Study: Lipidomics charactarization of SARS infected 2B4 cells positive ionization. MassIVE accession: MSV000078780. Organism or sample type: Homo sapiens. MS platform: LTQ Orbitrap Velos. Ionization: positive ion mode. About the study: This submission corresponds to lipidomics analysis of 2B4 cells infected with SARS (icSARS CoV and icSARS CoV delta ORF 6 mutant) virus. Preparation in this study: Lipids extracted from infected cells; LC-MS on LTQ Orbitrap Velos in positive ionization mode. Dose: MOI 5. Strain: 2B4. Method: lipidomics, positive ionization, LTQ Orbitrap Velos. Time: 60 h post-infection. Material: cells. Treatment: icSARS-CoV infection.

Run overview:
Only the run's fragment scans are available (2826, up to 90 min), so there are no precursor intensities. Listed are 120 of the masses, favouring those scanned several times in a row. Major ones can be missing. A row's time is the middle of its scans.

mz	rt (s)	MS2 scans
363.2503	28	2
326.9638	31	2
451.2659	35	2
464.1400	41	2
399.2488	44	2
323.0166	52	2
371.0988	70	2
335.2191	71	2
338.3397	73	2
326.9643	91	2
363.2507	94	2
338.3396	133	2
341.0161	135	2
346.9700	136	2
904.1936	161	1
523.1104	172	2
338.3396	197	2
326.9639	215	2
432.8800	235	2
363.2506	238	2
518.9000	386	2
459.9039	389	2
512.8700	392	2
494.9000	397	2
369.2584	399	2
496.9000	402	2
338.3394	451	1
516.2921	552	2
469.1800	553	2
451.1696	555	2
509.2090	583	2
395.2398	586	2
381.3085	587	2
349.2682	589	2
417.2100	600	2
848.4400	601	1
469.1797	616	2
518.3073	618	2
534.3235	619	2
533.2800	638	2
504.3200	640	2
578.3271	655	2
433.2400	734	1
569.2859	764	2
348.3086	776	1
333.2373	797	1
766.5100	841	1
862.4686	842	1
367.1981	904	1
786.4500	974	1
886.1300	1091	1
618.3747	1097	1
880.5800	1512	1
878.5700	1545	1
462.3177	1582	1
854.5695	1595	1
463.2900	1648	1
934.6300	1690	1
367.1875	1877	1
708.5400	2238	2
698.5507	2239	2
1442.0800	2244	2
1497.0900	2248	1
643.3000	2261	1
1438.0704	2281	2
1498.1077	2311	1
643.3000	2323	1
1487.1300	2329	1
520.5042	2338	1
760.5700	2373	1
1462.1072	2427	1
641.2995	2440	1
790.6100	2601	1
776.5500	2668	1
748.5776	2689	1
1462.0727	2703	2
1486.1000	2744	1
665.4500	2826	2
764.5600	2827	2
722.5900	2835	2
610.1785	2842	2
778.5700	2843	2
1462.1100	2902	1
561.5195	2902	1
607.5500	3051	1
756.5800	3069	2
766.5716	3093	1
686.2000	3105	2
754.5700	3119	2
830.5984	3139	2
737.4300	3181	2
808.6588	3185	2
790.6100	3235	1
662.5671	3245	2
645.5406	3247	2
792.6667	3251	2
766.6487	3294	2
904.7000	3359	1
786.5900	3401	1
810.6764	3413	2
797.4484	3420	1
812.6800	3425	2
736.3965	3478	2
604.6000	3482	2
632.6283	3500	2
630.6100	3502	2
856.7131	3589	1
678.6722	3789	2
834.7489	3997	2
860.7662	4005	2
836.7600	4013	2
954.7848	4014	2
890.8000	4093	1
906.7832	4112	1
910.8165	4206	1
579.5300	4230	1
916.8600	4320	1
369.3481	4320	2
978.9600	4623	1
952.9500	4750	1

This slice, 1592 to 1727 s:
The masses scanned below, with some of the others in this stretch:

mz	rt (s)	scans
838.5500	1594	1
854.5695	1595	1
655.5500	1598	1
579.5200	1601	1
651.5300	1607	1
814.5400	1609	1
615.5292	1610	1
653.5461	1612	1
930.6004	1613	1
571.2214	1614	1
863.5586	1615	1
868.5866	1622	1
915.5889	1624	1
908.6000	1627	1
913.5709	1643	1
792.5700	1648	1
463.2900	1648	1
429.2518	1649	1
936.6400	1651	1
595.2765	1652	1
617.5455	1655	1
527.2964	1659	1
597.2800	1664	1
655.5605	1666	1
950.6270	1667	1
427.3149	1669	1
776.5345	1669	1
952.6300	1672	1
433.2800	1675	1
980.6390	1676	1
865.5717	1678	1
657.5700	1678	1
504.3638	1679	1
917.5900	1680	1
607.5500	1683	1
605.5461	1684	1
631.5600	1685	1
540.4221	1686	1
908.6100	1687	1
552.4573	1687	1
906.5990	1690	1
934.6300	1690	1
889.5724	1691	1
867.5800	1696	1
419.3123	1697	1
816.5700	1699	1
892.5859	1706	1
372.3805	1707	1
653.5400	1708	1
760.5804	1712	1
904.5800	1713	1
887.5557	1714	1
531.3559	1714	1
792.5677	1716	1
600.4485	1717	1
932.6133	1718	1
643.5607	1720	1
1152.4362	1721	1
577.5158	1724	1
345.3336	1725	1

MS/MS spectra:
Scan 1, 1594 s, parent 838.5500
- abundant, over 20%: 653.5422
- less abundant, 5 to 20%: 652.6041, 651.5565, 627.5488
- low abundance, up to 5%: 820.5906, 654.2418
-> [M+H]+ of PS 40:5, C46H80NO10P (rule-based lipid annotation).

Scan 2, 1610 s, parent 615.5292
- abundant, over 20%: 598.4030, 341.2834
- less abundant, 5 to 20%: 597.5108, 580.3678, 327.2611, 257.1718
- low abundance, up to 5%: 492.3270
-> Best ion formula, uncertain: C40H71O4+. A better scan would help confirm this. Some main peaks are unassigned, so the spectrum may be mixed.

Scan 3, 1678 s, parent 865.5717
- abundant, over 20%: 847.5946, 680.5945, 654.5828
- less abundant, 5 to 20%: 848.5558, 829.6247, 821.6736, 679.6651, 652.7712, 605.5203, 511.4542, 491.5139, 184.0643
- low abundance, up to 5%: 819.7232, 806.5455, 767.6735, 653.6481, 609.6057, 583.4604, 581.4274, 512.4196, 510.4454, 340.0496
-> Probably PI 36:1, C45H85O13P, as [M+H]+. Another ion of the same compound would help confirm this.
Peak formulas, by exact mass: 491.5139 C34H67O+

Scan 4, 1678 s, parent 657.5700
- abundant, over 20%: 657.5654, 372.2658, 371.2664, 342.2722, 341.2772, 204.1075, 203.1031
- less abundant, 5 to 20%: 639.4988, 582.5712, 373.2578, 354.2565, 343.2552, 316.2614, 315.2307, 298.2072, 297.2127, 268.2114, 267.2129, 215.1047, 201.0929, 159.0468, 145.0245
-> Best ion formula, uncertain: C43H75O4+. What was isolated is the M+2 isotope of that ion.

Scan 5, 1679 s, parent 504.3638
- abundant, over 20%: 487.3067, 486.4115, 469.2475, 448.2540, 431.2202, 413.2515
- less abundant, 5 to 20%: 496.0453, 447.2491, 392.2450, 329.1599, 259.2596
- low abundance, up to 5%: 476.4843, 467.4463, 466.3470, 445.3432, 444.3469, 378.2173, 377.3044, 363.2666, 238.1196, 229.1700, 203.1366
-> Best ion formula, uncertain: C30H50NO5+. A better scan would help confirm this. Some main peaks are unassigned, so the spectrum may be mixed.

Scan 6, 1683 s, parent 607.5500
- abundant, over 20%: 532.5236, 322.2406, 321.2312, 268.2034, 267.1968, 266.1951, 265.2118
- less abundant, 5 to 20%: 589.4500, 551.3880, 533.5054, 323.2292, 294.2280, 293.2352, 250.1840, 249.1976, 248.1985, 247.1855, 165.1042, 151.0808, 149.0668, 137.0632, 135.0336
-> Best ion formula, uncertain: C39H73O4+. What was isolated is the M+2 isotope of that ion.

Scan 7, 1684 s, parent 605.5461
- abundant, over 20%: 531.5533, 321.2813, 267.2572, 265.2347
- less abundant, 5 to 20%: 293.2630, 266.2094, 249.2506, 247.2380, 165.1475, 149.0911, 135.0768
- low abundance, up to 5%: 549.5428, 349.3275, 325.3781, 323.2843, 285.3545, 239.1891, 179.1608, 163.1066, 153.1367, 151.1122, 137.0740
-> The ion is C39H73O4+. A better scan would help confirm this.

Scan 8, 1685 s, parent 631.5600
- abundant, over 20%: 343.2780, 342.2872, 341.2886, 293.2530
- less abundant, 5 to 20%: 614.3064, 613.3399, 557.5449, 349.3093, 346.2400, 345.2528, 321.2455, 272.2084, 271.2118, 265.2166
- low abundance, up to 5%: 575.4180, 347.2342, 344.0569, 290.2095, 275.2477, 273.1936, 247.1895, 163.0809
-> The ion is C41H75O4+. A better scan would help confirm this.

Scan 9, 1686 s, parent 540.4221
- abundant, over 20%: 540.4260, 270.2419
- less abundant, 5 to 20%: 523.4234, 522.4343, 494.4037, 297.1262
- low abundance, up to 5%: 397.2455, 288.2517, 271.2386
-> Best ion formula, uncertain: C31H58NO6+. A better scan would help confirm this.
Peak formulas, by exact mass: 270.2419 C16H32NO2+; 271.2386 C20H31+; 540.4260 precursor

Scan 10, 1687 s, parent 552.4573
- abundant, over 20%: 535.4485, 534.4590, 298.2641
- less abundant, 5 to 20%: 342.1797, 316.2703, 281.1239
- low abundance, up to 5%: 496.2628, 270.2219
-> Best ion formula, uncertain: C33H62NO5+. A better scan would help confirm this.

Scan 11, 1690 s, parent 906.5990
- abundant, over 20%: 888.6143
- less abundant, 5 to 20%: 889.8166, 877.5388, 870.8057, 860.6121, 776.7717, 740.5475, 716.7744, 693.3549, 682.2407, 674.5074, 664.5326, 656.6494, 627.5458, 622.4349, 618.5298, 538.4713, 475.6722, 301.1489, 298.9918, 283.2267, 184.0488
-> Best ion formula, uncertain: C47H89NO13P+. Another ion of the same compound would help confirm this. Some main peaks are unassigned, so the spectrum may be mixed.

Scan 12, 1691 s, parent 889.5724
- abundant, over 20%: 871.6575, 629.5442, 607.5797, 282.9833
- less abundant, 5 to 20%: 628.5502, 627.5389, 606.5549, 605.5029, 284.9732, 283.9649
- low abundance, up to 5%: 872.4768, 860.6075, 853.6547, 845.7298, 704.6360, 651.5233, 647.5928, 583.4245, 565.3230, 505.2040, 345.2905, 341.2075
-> Probably PI 38:3, C47H85O13P, as [M+H]+.
Peak formulas, by exact mass: 607.5797 C43H75O+

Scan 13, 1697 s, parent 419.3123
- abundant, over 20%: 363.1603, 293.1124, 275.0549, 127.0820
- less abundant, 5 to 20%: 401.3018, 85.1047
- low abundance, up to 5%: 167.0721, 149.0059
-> Best ion formula, uncertain: C26H43O4+. A better scan would help confirm this. Some main peaks are unassigned, so the spectrum may be mixed.

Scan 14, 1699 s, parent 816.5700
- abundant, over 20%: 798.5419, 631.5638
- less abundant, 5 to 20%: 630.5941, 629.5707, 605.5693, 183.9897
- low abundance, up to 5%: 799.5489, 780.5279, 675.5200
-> [M+H]+ of PS 38:2, C44H82NO10P (rule-based lipid annotation).
Peak formulas, by exact mass: 631.5638 C41H75O4+

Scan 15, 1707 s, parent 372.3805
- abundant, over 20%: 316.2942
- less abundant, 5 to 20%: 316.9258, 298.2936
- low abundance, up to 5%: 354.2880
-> The ion is C23H50NO2+. A better scan would help confirm this. Some main peaks are unassigned, so the spectrum may be mixed.

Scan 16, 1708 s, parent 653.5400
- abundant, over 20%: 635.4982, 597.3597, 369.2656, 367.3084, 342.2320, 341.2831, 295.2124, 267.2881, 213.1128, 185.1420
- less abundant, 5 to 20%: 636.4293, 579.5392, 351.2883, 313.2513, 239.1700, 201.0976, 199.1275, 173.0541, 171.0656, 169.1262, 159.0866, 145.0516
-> Best ion formula, uncertain: C43H73O4+. A better scan would help confirm this. Some main peaks are unassigned, so the spectrum may be mixed.

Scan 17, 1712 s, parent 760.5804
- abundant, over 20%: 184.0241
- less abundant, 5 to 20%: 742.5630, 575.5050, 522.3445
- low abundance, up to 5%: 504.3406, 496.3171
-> Best ion formula, uncertain: C42H83NO8P+. A better scan would help confirm this.
Peak formulas, by exact mass: 184.0241 C7H6NO5+; 575.5050 C37H67O4+; 742.5630 C42H81NO7P+

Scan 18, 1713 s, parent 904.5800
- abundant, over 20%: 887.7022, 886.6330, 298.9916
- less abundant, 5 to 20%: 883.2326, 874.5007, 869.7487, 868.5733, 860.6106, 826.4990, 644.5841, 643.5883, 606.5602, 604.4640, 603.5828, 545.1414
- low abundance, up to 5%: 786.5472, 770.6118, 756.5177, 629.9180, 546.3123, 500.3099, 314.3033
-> Best ion formula, uncertain: C45H88NNaO13P+. Another ion of the same compound would help confirm this. Some main peaks are unassigned, so the spectrum may be mixed.

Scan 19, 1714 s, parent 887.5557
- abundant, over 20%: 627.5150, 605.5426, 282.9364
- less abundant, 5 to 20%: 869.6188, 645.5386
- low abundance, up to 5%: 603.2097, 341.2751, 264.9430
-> The ion is C45H85NaO13P+. Class: Glycerophospholipids. A better scan would help confirm this.

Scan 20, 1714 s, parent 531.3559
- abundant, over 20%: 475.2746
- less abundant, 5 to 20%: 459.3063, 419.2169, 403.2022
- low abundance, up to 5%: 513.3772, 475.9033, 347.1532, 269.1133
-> Best ion formula, uncertain: C32H52O4P+. A better scan would help confirm this. Some main peaks are unassigned, so the spectrum may be mixed.

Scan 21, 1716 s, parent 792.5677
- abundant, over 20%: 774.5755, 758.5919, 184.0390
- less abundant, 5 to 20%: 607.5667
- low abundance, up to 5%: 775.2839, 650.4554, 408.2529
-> Best ion formula, uncertain: C42H83NO10P+. A better scan would help confirm this. Some main peaks are unassigned, so the spectrum may be mixed.

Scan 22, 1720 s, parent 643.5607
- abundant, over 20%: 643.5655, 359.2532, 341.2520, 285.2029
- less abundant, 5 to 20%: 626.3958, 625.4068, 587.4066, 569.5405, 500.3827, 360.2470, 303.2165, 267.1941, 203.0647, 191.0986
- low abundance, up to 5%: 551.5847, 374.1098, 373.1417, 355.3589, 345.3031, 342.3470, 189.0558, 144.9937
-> Best ion formula, uncertain: C42H75O4+. A better scan would help confirm this.

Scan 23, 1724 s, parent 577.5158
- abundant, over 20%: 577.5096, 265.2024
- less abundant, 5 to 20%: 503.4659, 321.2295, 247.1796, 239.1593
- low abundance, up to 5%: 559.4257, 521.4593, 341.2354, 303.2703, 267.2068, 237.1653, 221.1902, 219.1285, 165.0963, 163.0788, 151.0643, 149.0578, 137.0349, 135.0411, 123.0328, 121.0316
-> The ion is C37H69O4+. A better scan would help confirm this.

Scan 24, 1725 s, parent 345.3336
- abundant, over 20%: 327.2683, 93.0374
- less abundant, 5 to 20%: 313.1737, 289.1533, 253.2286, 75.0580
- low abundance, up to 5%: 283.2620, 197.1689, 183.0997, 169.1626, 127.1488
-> Best ion formula, uncertain: C21H45O3+. Some main peaks are unassigned, so the spectrum may be mixed.

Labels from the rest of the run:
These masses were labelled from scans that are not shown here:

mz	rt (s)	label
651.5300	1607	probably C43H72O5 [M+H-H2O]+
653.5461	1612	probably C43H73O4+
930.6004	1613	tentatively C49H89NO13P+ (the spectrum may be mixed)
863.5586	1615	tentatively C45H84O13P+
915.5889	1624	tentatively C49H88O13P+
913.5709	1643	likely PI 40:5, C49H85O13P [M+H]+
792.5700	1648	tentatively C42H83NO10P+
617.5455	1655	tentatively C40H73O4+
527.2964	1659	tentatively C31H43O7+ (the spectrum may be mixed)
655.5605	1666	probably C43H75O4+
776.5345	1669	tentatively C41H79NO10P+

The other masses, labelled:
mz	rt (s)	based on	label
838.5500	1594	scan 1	PS 40:5, C46H80NO10P [M+H]+
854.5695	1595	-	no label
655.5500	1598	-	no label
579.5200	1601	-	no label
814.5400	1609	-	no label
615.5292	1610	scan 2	tentatively C40H71O4+ (the spectrum may be mixed)
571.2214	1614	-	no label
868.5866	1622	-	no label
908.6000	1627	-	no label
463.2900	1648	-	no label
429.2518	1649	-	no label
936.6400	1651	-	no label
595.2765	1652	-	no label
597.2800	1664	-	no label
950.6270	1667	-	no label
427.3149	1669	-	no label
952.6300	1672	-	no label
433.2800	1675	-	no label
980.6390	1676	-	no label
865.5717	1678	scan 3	likely PI 36:1, C45H85O13P [M+H]+
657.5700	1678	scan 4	perhaps an isotope peak of C43H75O4+
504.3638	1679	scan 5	tentatively C30H50NO5+ (the spectrum may be mixed)
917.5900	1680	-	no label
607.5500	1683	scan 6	perhaps an isotope peak of C39H73O4+
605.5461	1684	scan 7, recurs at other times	probably C39H73O4+ (perhaps background, or a peak's tail)
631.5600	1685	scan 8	probably C41H75O4+
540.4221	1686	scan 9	tentatively C31H58NO6+
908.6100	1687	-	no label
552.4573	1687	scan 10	tentatively C33H62NO5+
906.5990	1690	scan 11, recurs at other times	tentatively C47H89NO13P+ (the spectrum may be mixed) (perhaps background, or a peak's tail)
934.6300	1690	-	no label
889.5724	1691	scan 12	likely PI 38:3, C47H85O13P [M+H]+
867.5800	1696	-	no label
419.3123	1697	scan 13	tentatively C26H43O4+ (the spectrum may be mixed)
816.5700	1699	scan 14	PS 38:2, C44H82NO10P [M+H]+
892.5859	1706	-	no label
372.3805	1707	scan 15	probably C23H50NO2+ (the spectrum may be mixed)
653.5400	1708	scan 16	tentatively C43H73O4+ (the spectrum may be mixed)
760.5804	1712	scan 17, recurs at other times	tentatively C42H83NO8P+ (perhaps background, or a peak's tail)
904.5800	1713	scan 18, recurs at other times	tentatively C45H88NNaO13P+ (the spectrum may be mixed) (perhaps background, or a peak's tail)
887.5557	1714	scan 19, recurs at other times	probably C45H85NaO13P+ (perhaps background, or a peak's tail)
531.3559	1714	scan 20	tentatively C32H52O4P+ (the spectrum may be mixed)
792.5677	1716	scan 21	tentatively C42H83NO10P+ (the spectrum may be mixed)
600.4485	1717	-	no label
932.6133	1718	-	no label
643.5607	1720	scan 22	tentatively C42H75O4+
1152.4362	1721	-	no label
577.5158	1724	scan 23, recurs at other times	probably C37H69O4+ (perhaps background, or a peak's tail)
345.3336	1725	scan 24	tentatively C21H45O3+ (the spectrum may be mixed)